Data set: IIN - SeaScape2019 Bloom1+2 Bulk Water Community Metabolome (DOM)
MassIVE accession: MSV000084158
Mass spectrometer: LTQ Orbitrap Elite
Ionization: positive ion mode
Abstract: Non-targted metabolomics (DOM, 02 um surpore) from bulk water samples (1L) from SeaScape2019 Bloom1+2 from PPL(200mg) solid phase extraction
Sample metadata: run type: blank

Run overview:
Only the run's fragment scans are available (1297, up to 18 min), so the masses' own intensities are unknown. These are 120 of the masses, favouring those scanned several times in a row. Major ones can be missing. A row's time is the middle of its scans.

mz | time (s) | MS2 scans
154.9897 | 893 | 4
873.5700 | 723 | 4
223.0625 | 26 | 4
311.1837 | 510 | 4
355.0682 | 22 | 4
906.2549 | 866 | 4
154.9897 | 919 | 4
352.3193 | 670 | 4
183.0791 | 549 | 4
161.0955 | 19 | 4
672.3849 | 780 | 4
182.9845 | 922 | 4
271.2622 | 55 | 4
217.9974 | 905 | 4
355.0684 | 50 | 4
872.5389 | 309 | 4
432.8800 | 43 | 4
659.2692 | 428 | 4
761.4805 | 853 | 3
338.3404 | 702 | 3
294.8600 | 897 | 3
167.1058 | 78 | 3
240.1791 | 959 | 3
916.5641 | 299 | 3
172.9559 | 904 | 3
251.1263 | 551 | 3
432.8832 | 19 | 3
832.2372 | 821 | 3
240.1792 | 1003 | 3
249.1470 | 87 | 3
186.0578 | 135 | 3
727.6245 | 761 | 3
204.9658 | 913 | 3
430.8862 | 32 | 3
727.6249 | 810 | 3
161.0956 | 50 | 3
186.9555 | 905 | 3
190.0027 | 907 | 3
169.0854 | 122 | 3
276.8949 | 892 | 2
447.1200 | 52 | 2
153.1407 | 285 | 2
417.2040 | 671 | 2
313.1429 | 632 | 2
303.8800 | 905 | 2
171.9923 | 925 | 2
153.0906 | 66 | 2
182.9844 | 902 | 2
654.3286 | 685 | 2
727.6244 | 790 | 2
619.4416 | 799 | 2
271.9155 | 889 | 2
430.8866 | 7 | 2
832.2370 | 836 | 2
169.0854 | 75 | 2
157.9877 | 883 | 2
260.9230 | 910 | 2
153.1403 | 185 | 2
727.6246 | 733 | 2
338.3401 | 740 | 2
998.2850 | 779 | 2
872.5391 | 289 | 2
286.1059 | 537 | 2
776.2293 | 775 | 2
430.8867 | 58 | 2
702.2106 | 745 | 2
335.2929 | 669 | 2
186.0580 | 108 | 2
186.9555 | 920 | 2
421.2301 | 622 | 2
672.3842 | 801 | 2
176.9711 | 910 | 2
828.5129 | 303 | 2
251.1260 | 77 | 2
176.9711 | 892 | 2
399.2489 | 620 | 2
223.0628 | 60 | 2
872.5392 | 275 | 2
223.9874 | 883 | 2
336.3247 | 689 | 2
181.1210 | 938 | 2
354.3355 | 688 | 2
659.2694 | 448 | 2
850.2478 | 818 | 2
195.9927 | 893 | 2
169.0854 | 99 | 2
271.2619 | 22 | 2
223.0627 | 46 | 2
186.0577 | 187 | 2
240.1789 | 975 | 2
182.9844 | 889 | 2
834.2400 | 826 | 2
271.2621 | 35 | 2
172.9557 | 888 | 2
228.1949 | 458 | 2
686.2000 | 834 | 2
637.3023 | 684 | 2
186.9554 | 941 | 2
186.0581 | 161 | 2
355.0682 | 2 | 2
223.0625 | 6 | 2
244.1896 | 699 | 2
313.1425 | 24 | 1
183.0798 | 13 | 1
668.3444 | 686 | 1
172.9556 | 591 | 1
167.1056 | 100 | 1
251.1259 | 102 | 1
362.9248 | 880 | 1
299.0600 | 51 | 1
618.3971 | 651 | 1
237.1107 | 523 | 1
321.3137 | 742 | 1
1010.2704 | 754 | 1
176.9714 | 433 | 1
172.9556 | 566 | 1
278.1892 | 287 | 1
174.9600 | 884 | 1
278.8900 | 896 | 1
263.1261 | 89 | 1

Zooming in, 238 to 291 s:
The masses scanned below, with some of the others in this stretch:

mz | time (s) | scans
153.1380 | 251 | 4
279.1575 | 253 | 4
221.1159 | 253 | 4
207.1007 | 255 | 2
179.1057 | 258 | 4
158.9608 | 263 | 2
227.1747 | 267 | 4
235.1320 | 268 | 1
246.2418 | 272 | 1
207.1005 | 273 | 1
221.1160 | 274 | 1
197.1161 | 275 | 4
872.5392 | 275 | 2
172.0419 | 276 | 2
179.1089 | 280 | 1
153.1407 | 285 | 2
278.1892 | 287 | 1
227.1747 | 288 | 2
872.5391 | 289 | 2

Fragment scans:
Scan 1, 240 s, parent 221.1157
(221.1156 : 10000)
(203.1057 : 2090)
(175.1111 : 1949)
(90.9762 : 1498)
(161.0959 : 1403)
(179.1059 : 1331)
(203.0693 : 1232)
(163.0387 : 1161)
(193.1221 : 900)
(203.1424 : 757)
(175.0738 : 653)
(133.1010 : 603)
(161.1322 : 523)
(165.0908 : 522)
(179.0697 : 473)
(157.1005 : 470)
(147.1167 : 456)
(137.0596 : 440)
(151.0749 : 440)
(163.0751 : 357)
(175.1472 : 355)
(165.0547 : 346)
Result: Composition C13H17O3+; not identified further.
Peaks: 133.1010 = C10H13+ | 137.0596 = C8H9O2+ | 147.1167 = C11H15+ | 151.0749 = C9H11O2+ | 157.1005 = C12H13+ | 161.0959 = C11H13O+ | 163.0387 = C9H7O3+ | 163.0751 = C10H11O2+ | 165.0547 = C9H9O3+ | 165.0908 = C10H13O2+ | 175.0738 = C11H11O2+ | 175.1111 = C12H15O+ | 179.0697 = C10H11O3+ | 179.1059 = C11H15O2+ | 193.1221 = C12H17O2+ | 203.1057 = C13H15O2+ | 221.1156 = C13H17O3+ precursor

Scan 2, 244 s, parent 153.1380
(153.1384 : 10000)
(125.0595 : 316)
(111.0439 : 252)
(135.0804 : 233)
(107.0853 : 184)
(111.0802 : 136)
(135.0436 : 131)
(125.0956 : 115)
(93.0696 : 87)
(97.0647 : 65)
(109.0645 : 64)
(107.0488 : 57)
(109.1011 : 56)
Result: Tentative composition C9H17N2+. The call may need more than this one scan.

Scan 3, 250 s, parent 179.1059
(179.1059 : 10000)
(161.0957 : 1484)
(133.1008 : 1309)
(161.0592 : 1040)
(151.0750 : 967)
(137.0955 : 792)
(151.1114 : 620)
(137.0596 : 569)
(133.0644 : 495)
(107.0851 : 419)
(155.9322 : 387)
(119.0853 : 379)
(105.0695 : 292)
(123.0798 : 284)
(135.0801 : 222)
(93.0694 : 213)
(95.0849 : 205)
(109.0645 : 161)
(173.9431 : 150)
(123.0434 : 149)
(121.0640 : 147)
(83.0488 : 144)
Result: Composition C11H15O2+; not identified further.
Peaks: 83.0488 = C5H7O+ | 93.0694 = C7H9+ | 95.0849 = C7H11+ | 105.0695 = C8H9+ | 107.0851 = C8H11+ | 109.0645 = C7H9O+ | 119.0853 = C9H11+ | 121.0640 = C8H9O+ | 123.0434 = C7H7O2+ | 123.0798 = C8H11O+ | 133.0644 = C9H9O+ | 133.1008 = C10H13+ | 135.0801 = C9H11O+ | 137.0596 = C8H9O2+ | 137.0955 = C9H13O+ | 151.0750 = C9H11O2+ | 151.1114 = C10H15O+ | 161.0957 = C11H13O+ | 179.1059 = C11H15O2+ precursor

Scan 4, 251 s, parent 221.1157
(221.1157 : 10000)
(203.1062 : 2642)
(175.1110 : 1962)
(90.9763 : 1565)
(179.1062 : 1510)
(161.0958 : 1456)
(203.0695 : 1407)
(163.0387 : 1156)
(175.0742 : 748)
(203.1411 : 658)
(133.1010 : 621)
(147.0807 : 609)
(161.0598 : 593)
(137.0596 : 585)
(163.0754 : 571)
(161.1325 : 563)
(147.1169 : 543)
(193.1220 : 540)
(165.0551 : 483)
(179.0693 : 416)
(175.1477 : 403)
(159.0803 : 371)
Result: Composition C13H17O3+; not identified further.
Peaks: 133.1010 = C10H13+ | 137.0596 = C8H9O2+ | 147.0807 = C10H11O+ | 147.1169 = C11H15+ | 159.0803 = C11H11O+ | 161.0598 = C10H9O2+ | 161.0958 = C11H13O+ | 163.0387 = C9H7O3+ | 163.0754 = C10H11O2+ | 175.0742 = C11H11O2+ | 175.1110 = C12H15O+ | 179.0693 = C10H11O3+ | 179.1062 = C11H15O2+ | 193.1220 = C12H17O2+ | 203.1062 = C13H15O2+ | 221.1157 = C13H17O3+ precursor

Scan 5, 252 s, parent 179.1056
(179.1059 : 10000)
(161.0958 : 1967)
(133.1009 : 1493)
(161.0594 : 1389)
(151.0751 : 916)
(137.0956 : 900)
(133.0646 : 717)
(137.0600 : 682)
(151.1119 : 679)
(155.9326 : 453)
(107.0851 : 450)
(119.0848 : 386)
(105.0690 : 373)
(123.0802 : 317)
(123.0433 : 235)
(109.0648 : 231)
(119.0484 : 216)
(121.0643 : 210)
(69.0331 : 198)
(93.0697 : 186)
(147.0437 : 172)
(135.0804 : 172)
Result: Composition C11H15O2+; not identified further.
Peaks: 69.0331 = C4H5O+ | 93.0697 = C7H9+ | 105.0690 = C8H9+ | 107.0851 = C8H11+ | 109.0648 = C7H9O+ | 119.0484 = C8H7O+ | 119.0848 = C9H11+ | 121.0643 = C8H9O+ | 123.0433 = C7H7O2+ | 123.0802 = C8H11O+ | 133.0646 = C9H9O+ | 133.1009 = C10H13+ | 135.0804 = C9H11O+ | 137.0600 = C8H9O2+ | 137.0956 = C9H13O+ | 151.0751 = C9H11O2+ | 151.1119 = C10H15O+ | 161.0958 = C11H13O+ | 179.1059 = C11H15O2+ precursor

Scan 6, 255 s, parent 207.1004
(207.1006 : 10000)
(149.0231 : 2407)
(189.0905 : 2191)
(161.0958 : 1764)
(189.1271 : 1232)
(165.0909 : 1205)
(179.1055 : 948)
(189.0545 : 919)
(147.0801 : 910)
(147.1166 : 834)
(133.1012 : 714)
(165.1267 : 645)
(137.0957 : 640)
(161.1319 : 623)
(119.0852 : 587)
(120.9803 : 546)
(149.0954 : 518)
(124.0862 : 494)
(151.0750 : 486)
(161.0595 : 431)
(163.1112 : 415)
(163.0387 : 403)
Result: Composition C12H15O3+; not identified further.
Peaks: 119.0852 = C9H11+ | 133.1012 = C10H13+ | 137.0957 = C9H13O+ | 147.0801 = C10H11O+ | 149.0231 = C8H5O3+ | 149.0954 = C10H13O+ | 151.0750 = C9H11O2+ | 161.0595 = C10H9O2+ | 161.0958 = C11H13O+ | 163.0387 = C9H7O3+ | 163.1112 = C11H15O+ | 165.0909 = C10H13O2+ | 179.1055 = C11H15O2+ | 189.0905 = C12H13O2+ | 207.1006 = C12H15O3+ precursor

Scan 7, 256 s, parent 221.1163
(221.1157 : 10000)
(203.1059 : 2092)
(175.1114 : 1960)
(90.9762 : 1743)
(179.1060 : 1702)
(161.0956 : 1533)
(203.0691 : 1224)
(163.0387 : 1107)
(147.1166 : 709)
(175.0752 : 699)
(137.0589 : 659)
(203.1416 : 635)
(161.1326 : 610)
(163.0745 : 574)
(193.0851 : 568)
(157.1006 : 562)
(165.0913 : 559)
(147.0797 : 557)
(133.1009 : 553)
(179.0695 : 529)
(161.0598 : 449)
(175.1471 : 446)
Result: Composition C13H17O3+; not identified further.
Peaks: 133.1009 = C10H13+ | 137.0589 = C8H9O2+ | 147.0797 = C10H11O+ | 147.1166 = C11H15+ | 157.1006 = C12H13+ | 161.0598 = C10H9O2+ | 161.0956 = C11H13O+ | 163.0387 = C9H7O3+ | 163.0745 = C10H11O2+ | 165.0913 = C10H13O2+ | 175.0752 = C11H11O2+ | 175.1114 = C12H15O+ | 179.0695 = C10H11O3+ | 179.1060 = C11H15O2+ | 193.0851 = C11H13O3+ | 203.1059 = C13H15O2+ | 221.1157 = C13H17O3+ precursor

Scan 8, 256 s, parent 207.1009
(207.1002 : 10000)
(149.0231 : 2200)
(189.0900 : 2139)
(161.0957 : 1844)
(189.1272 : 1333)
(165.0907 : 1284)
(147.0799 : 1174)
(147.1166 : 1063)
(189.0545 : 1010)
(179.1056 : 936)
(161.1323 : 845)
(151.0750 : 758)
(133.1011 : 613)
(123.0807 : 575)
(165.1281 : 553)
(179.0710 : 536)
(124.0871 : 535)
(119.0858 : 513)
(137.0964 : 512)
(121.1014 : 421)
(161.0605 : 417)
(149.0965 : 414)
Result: Composition C12H15O3+; not identified further.
Peaks: 119.0858 = C9H11+ | 121.1014 = C9H13+ | 123.0807 = C8H11O+ | 133.1011 = C10H13+ | 137.0964 = C9H13O+ | 147.0799 = C10H11O+ | 149.0231 = C8H5O3+ | 149.0965 = C10H13O+ | 151.0750 = C9H11O2+ | 161.0957 = C11H13O+ | 165.0907 = C10H13O2+ | 179.1056 = C11H15O2+ | 189.0900 = C12H13O2+ | 207.1002 = C12H15O3+ precursor

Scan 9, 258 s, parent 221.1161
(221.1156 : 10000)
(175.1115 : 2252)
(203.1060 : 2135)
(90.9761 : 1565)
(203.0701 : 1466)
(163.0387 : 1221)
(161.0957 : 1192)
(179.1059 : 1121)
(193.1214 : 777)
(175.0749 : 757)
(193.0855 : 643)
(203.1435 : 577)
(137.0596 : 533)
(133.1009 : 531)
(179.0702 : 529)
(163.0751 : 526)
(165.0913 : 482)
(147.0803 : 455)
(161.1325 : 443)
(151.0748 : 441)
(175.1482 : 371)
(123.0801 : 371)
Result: Composition C13H17O3+; not identified further.
Peaks: 123.0801 = C8H11O+ | 133.1009 = C10H13+ | 137.0596 = C8H9O2+ | 147.0803 = C10H11O+ | 151.0748 = C9H11O2+ | 161.0957 = C11H13O+ | 163.0387 = C9H7O3+ | 163.0751 = C10H11O2+ | 165.0913 = C10H13O2+ | 175.0749 = C11H11O2+ | 175.1115 = C12H15O+ | 179.0702 = C10H11O3+ | 179.1059 = C11H15O2+ | 193.0855 = C11H13O3+ | 193.1214 = C12H17O2+ | 203.1060 = C13H15O2+ | 221.1156 = C13H17O3+ precursor

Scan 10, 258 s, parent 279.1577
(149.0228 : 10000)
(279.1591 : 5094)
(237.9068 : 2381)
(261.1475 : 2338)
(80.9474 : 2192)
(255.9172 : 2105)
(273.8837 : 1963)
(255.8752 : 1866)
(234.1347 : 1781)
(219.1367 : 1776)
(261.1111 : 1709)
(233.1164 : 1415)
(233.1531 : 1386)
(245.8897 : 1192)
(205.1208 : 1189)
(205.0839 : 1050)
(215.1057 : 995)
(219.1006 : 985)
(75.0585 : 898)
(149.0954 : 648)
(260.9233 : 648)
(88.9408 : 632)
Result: Composition C16H23O4+; not identified further.
Chance of each structure for C16H22O4 [M+H]+: Dibutyl phthalate, CCCCOC(=O)c1ccccc1C(=O)OCCCC, p=0.25 | Octyl hydrogen phthalate, CCCCCCCCOC(=O)c1ccccc1C(=O)O, p=0.04 | Diisobutyl phthalate, CC(C)COC(=O)c1ccccc1C(=O)OCC(C)C, p=0.04 | Butyl isobutyl phthalate, CCCCOC(=O)c1ccccc1C(=O)OCC(C)C, p=0.04 | none of these, p=0.63
Peaks: 149.0228 = C8H5O3+ | 149.0954 = C10H13O+ | 205.1208 = C13H17O2+ | 215.1057 = C14H15O2+ | 219.1006 = C13H15O3+ | 219.1367 = C14H19O2+ | 233.1164 = C14H17O3+ | 233.1531 = C15H21O2+ | 261.1475 = C16H21O3+ | 279.1591 = C16H23O4+ precursor

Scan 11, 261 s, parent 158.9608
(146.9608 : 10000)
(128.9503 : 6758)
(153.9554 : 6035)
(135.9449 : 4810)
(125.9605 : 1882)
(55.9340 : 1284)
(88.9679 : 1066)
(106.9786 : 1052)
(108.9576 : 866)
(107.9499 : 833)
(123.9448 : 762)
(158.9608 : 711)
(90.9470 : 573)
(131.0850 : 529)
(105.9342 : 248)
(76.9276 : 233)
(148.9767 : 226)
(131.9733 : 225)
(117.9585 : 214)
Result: Reads as inorganic or metal-containing ion.

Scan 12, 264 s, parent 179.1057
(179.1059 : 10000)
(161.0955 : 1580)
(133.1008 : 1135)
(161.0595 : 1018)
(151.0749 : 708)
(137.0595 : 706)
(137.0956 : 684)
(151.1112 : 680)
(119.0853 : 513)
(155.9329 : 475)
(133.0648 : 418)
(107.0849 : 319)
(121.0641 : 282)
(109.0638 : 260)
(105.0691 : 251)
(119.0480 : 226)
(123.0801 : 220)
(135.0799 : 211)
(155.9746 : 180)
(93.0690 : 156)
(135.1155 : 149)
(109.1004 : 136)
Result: Composition C11H15O2+; not identified further.
Peaks: 93.0690 = C7H9+ | 105.0691 = C8H9+ | 107.0849 = C8H11+ | 109.0638 = C7H9O+ | 109.1004 = C8H13+ | 119.0480 = C8H7O+ | 119.0853 = C9H11+ | 121.0641 = C8H9O+ | 123.0801 = C8H11O+ | 133.0648 = C9H9O+ | 133.1008 = C10H13+ | 135.0799 = C9H11O+ | 135.1155 = C10H15+ | 137.0595 = C8H9O2+ | 137.0956 = C9H13O+ | 151.0749 = C9H11O2+ | 151.1112 = C10H15O+ | 161.0955 = C11H13O+ | 179.1059 = C11H15O2+ precursor

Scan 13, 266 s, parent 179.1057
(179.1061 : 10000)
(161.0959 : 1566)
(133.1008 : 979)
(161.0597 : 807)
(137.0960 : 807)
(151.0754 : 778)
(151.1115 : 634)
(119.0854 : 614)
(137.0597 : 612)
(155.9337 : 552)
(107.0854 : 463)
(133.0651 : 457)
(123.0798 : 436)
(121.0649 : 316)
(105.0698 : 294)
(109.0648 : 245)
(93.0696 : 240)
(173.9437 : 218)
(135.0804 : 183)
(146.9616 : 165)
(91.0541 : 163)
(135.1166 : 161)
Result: Composition C11H15O2+; not identified further.
Peaks: 91.0541 = C7H7+ | 93.0696 = C7H9+ | 105.0698 = C8H9+ | 107.0854 = C8H11+ | 109.0648 = C7H9O+ | 119.0854 = C9H11+ | 121.0649 = C8H9O+ | 123.0798 = C8H11O+ | 133.0651 = C9H9O+ | 133.1008 = C10H13+ | 135.0804 = C9H11O+ | 135.1166 = C10H15+ | 137.0597 = C8H9O2+ | 137.0960 = C9H13O+ | 151.0754 = C9H11O2+ | 151.1115 = C10H15O+ | 161.0959 = C11H13O+ | 179.1061 = C11H15O2+ precursor

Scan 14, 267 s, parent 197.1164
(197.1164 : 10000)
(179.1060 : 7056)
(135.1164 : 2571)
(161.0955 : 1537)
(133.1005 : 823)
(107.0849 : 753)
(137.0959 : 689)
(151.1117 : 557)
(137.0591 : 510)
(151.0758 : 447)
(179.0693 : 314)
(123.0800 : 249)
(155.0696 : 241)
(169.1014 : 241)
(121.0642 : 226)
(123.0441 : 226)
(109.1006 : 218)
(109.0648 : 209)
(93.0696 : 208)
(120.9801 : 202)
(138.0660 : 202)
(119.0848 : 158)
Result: Loliolide, C11H16O3, [M+H]+, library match (level 2). SMILES C1(O)CC(C)(C)C2=CC(=O)OC2(C)C1.
Peaks: 93.0696 = C7H9+ | 107.0849 = C8H11+ | 109.0648 = C7H9O+ | 109.1006 = C8H13+ | 119.0848 = C9H11+ | 121.0642 = C8H9O+ | 123.0441 = C7H7O2+ | 123.0800 = C8H11O+ | 133.1005 = C10H13+ | 135.1164 = C10H15+ | 137.0591 = C8H9O2+ | 137.0959 = C9H13O+ | 151.1117 = C10H15O+ | 161.0955 = C11H13O+ | 179.1060 = C11H15O2+ | 197.1164 = C11H17O3+ precursor

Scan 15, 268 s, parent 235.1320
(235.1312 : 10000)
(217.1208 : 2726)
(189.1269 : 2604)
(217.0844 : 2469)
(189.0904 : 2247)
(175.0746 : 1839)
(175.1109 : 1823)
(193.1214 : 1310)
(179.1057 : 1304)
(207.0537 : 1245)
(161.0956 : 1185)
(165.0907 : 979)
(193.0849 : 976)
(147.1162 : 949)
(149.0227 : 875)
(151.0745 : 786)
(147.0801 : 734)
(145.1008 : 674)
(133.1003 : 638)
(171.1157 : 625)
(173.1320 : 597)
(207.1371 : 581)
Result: Composition C14H19O3+; not identified further.
Peaks: 133.1003 = C10H13+ | 145.1008 = C11H13+ | 147.0801 = C10H11O+ | 147.1162 = C11H15+ | 149.0227 = C8H5O3+ | 151.0745 = C9H11O2+ | 161.0956 = C11H13O+ | 165.0907 = C10H13O2+ | 171.1157 = C13H15+ | 173.1320 = C13H17+ | 175.0746 = C11H11O2+ | 175.1109 = C12H15O+ | 179.1057 = C11H15O2+ | 189.0904 = C12H13O2+ | 189.1269 = C13H17O+ | 193.0849 = C11H13O3+ | 193.1214 = C12H17O2+ | 207.1371 = C13H19O2+ | 217.1208 = C14H17O2+ | 235.1312 = C14H19O3+ precursor

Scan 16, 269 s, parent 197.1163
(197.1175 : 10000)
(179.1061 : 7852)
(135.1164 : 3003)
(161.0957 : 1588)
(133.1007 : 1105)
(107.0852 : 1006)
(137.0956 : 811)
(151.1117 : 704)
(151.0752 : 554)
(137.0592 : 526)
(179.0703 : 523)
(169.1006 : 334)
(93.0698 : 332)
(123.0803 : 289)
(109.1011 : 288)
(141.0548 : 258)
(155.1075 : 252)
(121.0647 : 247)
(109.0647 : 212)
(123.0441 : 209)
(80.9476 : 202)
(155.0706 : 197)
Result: Neutral formula C11H16O3 ([M+H]+); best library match Loliolide, SMILES CC1(C)CC(O)CC2(C)OC(=O)C=C12. Isomers are not excluded.
Peaks: 93.0698 = C7H9+ | 107.0852 = C8H11+ | 109.0647 = C7H9O+ | 109.1011 = C8H13+ | 121.0647 = C8H9O+ | 123.0441 = C7H7O2+ | 123.0803 = C8H11O+ | 133.1007 = C10H13+ | 135.1164 = C10H15+ | 137.0592 = C8H9O2+ | 137.0956 = C9H13O+ | 151.0752 = C9H11O2+ | 151.1117 = C10H15O+ | 161.0957 = C11H13O+ | 179.1061 = C11H15O2+ | 197.1175 = C11H17O3+ precursor

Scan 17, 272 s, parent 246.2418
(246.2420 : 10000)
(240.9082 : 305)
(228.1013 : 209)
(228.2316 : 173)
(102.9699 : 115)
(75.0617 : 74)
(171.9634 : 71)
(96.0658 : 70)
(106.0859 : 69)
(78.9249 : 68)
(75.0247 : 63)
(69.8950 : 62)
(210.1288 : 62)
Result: C14H32NO2+; most likely C14H31NO2 as [M+H]+. No structure assigned.

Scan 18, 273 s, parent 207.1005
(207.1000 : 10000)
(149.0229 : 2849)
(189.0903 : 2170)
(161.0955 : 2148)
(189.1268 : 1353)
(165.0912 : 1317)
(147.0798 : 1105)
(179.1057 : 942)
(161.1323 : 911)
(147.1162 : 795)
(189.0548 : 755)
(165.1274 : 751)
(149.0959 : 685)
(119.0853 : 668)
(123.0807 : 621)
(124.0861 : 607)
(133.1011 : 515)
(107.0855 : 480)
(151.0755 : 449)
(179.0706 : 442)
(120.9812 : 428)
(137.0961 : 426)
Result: Composition C12H15O3+; not identified further.
Peaks: 107.0855 = C8H11+ | 119.0853 = C9H11+ | 123.0807 = C8H11O+ | 133.1011 = C10H13+ | 137.0961 = C9H13O+ | 147.0798 = C10H11O+ | 149.0229 = C8H5O3+ | 149.0959 = C10H13O+ | 151.0755 = C9H11O2+ | 161.0955 = C11H13O+ | 165.0912 = C10H13O2+ | 179.0706 = C10H11O3+ | 179.1057 = C11H15O2+ | 189.0903 = C12H13O2+ | 207.1000 = C12H15O3+ precursor

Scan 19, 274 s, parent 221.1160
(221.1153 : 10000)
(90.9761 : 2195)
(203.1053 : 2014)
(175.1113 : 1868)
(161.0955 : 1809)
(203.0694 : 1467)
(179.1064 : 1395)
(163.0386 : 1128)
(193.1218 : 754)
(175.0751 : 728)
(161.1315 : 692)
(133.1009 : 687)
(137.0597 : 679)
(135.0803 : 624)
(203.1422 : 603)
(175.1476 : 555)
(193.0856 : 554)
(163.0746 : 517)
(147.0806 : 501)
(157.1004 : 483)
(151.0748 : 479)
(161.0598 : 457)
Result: Composition C13H17O3+; not identified further.
Peaks: 133.1009 = C10H13+ | 135.0803 = C9H11O+ | 137.0597 = C8H9O2+ | 147.0806 = C10H11O+ | 151.0748 = C9H11O2+ | 157.1004 = C12H13+ | 161.0598 = C10H9O2+ | 161.0955 = C11H13O+ | 163.0386 = C9H7O3+ | 163.0746 = C10H11O2+ | 175.0751 = C11H11O2+ | 175.1113 = C12H15O+ | 179.1064 = C11H15O2+ | 193.0856 = C11H13O3+ | 193.1218 = C12H17O2+ | 203.1053 = C13H15O2+ | 221.1153 = C13H17O3+ precursor

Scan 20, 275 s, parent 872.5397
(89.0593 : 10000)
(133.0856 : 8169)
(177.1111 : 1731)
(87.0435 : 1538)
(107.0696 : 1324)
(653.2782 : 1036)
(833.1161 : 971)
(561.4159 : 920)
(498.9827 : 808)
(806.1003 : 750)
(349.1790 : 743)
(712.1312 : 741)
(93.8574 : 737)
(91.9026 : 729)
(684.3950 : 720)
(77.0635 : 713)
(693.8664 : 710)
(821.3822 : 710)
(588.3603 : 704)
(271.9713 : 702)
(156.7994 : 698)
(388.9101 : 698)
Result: Likely OCCOCCOCCOCCOCCOCCOCCOCCOCCOCCOCCOCCOCCOCCOCCOCCOCCOCCOCCO (C38H78O20, [M+NH4]+).
Chance of each structure for C38H78O20 [M+NH4]+: OCCOCCOCCOCCOCCOCCOCCOCCOCCOCCOCCOCCOCCOCCOCCOCCOCCOCCOCCO, p=0.72 | none of these, p=0.28
Peaks: 87.0435 = C4H7O2+ | 89.0593 = C4H9O2+ | 107.0696 = C4H11O3+ | 133.0856 = C6H13O3+ | 177.1111 = C8H17O4+ | 349.1790 = C23H25O3+

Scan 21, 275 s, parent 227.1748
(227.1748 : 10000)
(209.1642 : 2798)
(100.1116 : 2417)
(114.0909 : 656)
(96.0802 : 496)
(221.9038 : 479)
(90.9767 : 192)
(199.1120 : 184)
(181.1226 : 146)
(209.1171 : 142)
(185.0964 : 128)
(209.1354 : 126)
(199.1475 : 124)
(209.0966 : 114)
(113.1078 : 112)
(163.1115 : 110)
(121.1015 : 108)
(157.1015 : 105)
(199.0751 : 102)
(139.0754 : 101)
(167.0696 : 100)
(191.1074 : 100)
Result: C12H23N2O2+; most likely C12H22N2O2 as [M+H]+. No structure assigned.
Chance of each structure for C12H22N2O2 [M+H]+: 1,8-diazacyclotetradeca-7,14-diene-7,14-diol, OC1=NCCCCCC(O)=NCCCCC1, p=0.40 | 1,8-diazacyclotetradecane-2,7-dione, O=C1CCCCC(=O)NCCCCCCN1, p=0.11 | 6-(3,4,5,6-tetrahydro-2H-azepin-7-ylamino)hexanoic acid, O=C(O)CCCCCNC1=NCCCCC1, p=0.06 | none of these, p=0.43
Peaks: 96.0802 = C6H10N+ | 100.1116 = C6H14N+ | 114.0909 = C6H12NO+ | 181.1226 = C11H17O2+ | 209.1642 = C12H21N2O+ | 227.1748 = C12H23N2O2+ precursor

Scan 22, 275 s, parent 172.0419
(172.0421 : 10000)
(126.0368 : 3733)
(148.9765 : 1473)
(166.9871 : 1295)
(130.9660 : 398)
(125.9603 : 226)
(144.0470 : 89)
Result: C7H10NO2S+; most likely C7H9NO2S as [M+H]+. No structure assigned.
Peaks: 126.0368 = C6H8NS+ | 172.0421 = C7H10NO2S+ precursor

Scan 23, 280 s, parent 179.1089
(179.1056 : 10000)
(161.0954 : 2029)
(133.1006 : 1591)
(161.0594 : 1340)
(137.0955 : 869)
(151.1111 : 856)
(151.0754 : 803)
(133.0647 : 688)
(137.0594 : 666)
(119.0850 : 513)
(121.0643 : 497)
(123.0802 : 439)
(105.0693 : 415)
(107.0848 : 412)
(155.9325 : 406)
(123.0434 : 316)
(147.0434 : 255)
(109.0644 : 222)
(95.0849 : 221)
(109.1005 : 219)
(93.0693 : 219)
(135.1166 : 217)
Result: No formula scored well. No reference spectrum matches.

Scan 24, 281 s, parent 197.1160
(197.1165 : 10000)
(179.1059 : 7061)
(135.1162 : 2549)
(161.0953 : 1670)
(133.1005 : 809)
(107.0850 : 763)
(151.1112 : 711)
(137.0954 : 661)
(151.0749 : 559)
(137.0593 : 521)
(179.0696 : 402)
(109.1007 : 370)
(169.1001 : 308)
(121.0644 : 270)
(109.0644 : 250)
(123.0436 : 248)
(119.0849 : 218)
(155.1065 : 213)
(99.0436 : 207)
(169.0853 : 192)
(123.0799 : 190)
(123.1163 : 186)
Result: Formula C11H16O3, ion [M+H]+. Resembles Loliolide (CC1(C)CC(O)CC2(C)OC(=O)C=C12) but not peak for peak; possibly an isomer.
Peaks: 99.0436 = C5H7O2+ | 107.0850 = C8H11+ | 109.0644 = C7H9O+ | 109.1007 = C8H13+ | 119.0849 = C9H11+ | 121.0644 = C8H9O+ | 123.0436 = C7H7O2+ | 123.0799 = C8H11O+ | 123.1163 = C9H15+ | 133.1005 = C10H13+ | 135.1162 = C10H15+ | 137.0593 = C8H9O2+ | 137.0954 = C9H13O+ | 151.0749 = C9H11O2+ | 151.1112 = C10H15O+ | 161.0953 = C11H13O+ | 179.1059 = C11H15O2+ | 197.1165 = C11H17O3+ precursor

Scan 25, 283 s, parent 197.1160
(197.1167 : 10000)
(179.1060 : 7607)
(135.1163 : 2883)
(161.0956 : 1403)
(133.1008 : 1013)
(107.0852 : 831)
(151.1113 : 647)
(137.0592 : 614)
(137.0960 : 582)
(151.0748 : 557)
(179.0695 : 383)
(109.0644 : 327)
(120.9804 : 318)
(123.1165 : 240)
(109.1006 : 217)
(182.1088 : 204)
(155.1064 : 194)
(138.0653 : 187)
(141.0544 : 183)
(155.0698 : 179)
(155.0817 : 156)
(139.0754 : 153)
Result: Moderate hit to Loliolide, CC1(C)CC(O)CC2(C)OC(=O)C=C12; C11H16O3 as [M+H]+. The formula is firmer than the structure.
Peaks: 107.0852 = C8H11+ | 109.0644 = C7H9O+ | 109.1006 = C8H13+ | 123.1165 = C9H15+ | 133.1008 = C10H13+ | 135.1163 = C10H15+ | 137.0592 = C8H9O2+ | 137.0960 = C9H13O+ | 151.0748 = C9H11O2+ | 151.1113 = C10H15O+ | 161.0956 = C11H13O+ | 179.1060 = C11H15O2+ | 197.1167 = C11H17O3+ precursor

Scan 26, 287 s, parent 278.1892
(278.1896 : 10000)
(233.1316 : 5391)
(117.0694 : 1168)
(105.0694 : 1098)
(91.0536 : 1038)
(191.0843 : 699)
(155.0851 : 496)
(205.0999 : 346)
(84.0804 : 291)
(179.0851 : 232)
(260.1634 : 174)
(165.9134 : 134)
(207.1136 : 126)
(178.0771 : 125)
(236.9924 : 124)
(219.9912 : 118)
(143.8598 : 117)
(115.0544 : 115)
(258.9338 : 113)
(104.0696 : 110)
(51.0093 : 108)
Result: Composition C20H24N+; not identified further.
Peaks: 84.0804 = C5H10N+ | 91.0536 = C7H7+ | 105.0694 = C8H9+ | 117.0694 = C9H9+ | 155.0851 = C12H11+ | 179.0851 = C14H11+ | 191.0843 = C15H11+ | 205.0999 = C16H13+ | 233.1316 = C18H17+ | 278.1896 = C20H24N+ precursor

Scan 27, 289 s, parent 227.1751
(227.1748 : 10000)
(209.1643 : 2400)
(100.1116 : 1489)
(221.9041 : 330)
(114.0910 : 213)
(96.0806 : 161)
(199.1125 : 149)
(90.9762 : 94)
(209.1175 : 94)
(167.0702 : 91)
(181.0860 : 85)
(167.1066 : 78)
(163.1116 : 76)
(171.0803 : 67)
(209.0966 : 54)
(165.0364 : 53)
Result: C12H23N2O2+; most likely C12H22N2O2 as [M+H]+. No structure assigned.
Chance of each structure for C12H22N2O2 [M+H]+: 1,8-diazacyclotetradeca-7,14-diene-7,14-diol, OC1=NCCCCCC(O)=NCCCCC1, p=0.40 | 1,8-diazacyclotetradecane-2,7-dione, O=C1CCCCC(=O)NCCCCCCN1, p=0.11 | 6-(3,4,5,6-tetrahydro-2H-azepin-7-ylamino)hexanoic acid, O=C(O)CCCCCNC1=NCCCCC1, p=0.06 | none of these, p=0.43
Peaks: 96.0806 = C6H10N+ | 100.1116 = C6H14N+ | 114.0910 = C6H12NO+ | 209.1643 = C12H21N2O+ | 227.1748 = C12H23N2O2+ precursor

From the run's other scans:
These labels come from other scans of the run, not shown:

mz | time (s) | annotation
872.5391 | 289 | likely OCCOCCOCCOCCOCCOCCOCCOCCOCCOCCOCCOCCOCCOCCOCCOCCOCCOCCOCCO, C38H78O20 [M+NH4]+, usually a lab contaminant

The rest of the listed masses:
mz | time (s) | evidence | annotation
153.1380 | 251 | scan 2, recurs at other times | tentatively C9H17N2+ (perhaps background, or a peak's tail)
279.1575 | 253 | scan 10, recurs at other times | C16H23O4+ (perhaps background, or a peak's tail)
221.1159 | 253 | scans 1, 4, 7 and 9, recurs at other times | C13H17O3+ (perhaps background, or a peak's tail)
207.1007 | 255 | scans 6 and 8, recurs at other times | C12H15O3+ (perhaps background, or a peak's tail)
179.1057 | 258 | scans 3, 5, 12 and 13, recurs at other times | C11H15O2+ (perhaps background, or a peak's tail)
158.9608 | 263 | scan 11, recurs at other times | probably an inorganic or metal-containing ion (perhaps background, or a peak's tail)
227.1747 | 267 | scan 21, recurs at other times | probably C12H22N2O2 [M+H]+ (perhaps background, or a peak's tail)
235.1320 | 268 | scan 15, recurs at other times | C14H19O3+ (perhaps background, or a peak's tail)
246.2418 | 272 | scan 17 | probably C14H31NO2 [M+H]+
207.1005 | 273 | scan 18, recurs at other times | C12H15O3+ (perhaps background, or a peak's tail)
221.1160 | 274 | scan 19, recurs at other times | C13H17O3+ (perhaps background, or a peak's tail)
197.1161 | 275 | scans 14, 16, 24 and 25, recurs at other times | putatively Loliolide, C11H16O3 [M+H]+ (perhaps background, or a peak's tail)
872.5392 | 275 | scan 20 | likely OCCOCCOCCOCCOCCOCCOCCOCCOCCOCCOCCOCCOCCOCCOCCOCCOCCOCCOCCO, C38H78O20 [M+NH4]+, usually a lab contaminant
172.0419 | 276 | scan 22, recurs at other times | probably C7H9NO2S [M+H]+ (perhaps background, or a peak's tail)
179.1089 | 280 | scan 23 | no label
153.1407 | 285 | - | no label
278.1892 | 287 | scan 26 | C20H24N+
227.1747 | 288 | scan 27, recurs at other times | probably C12H22N2O2 [M+H]+ (perhaps background, or a peak's tail)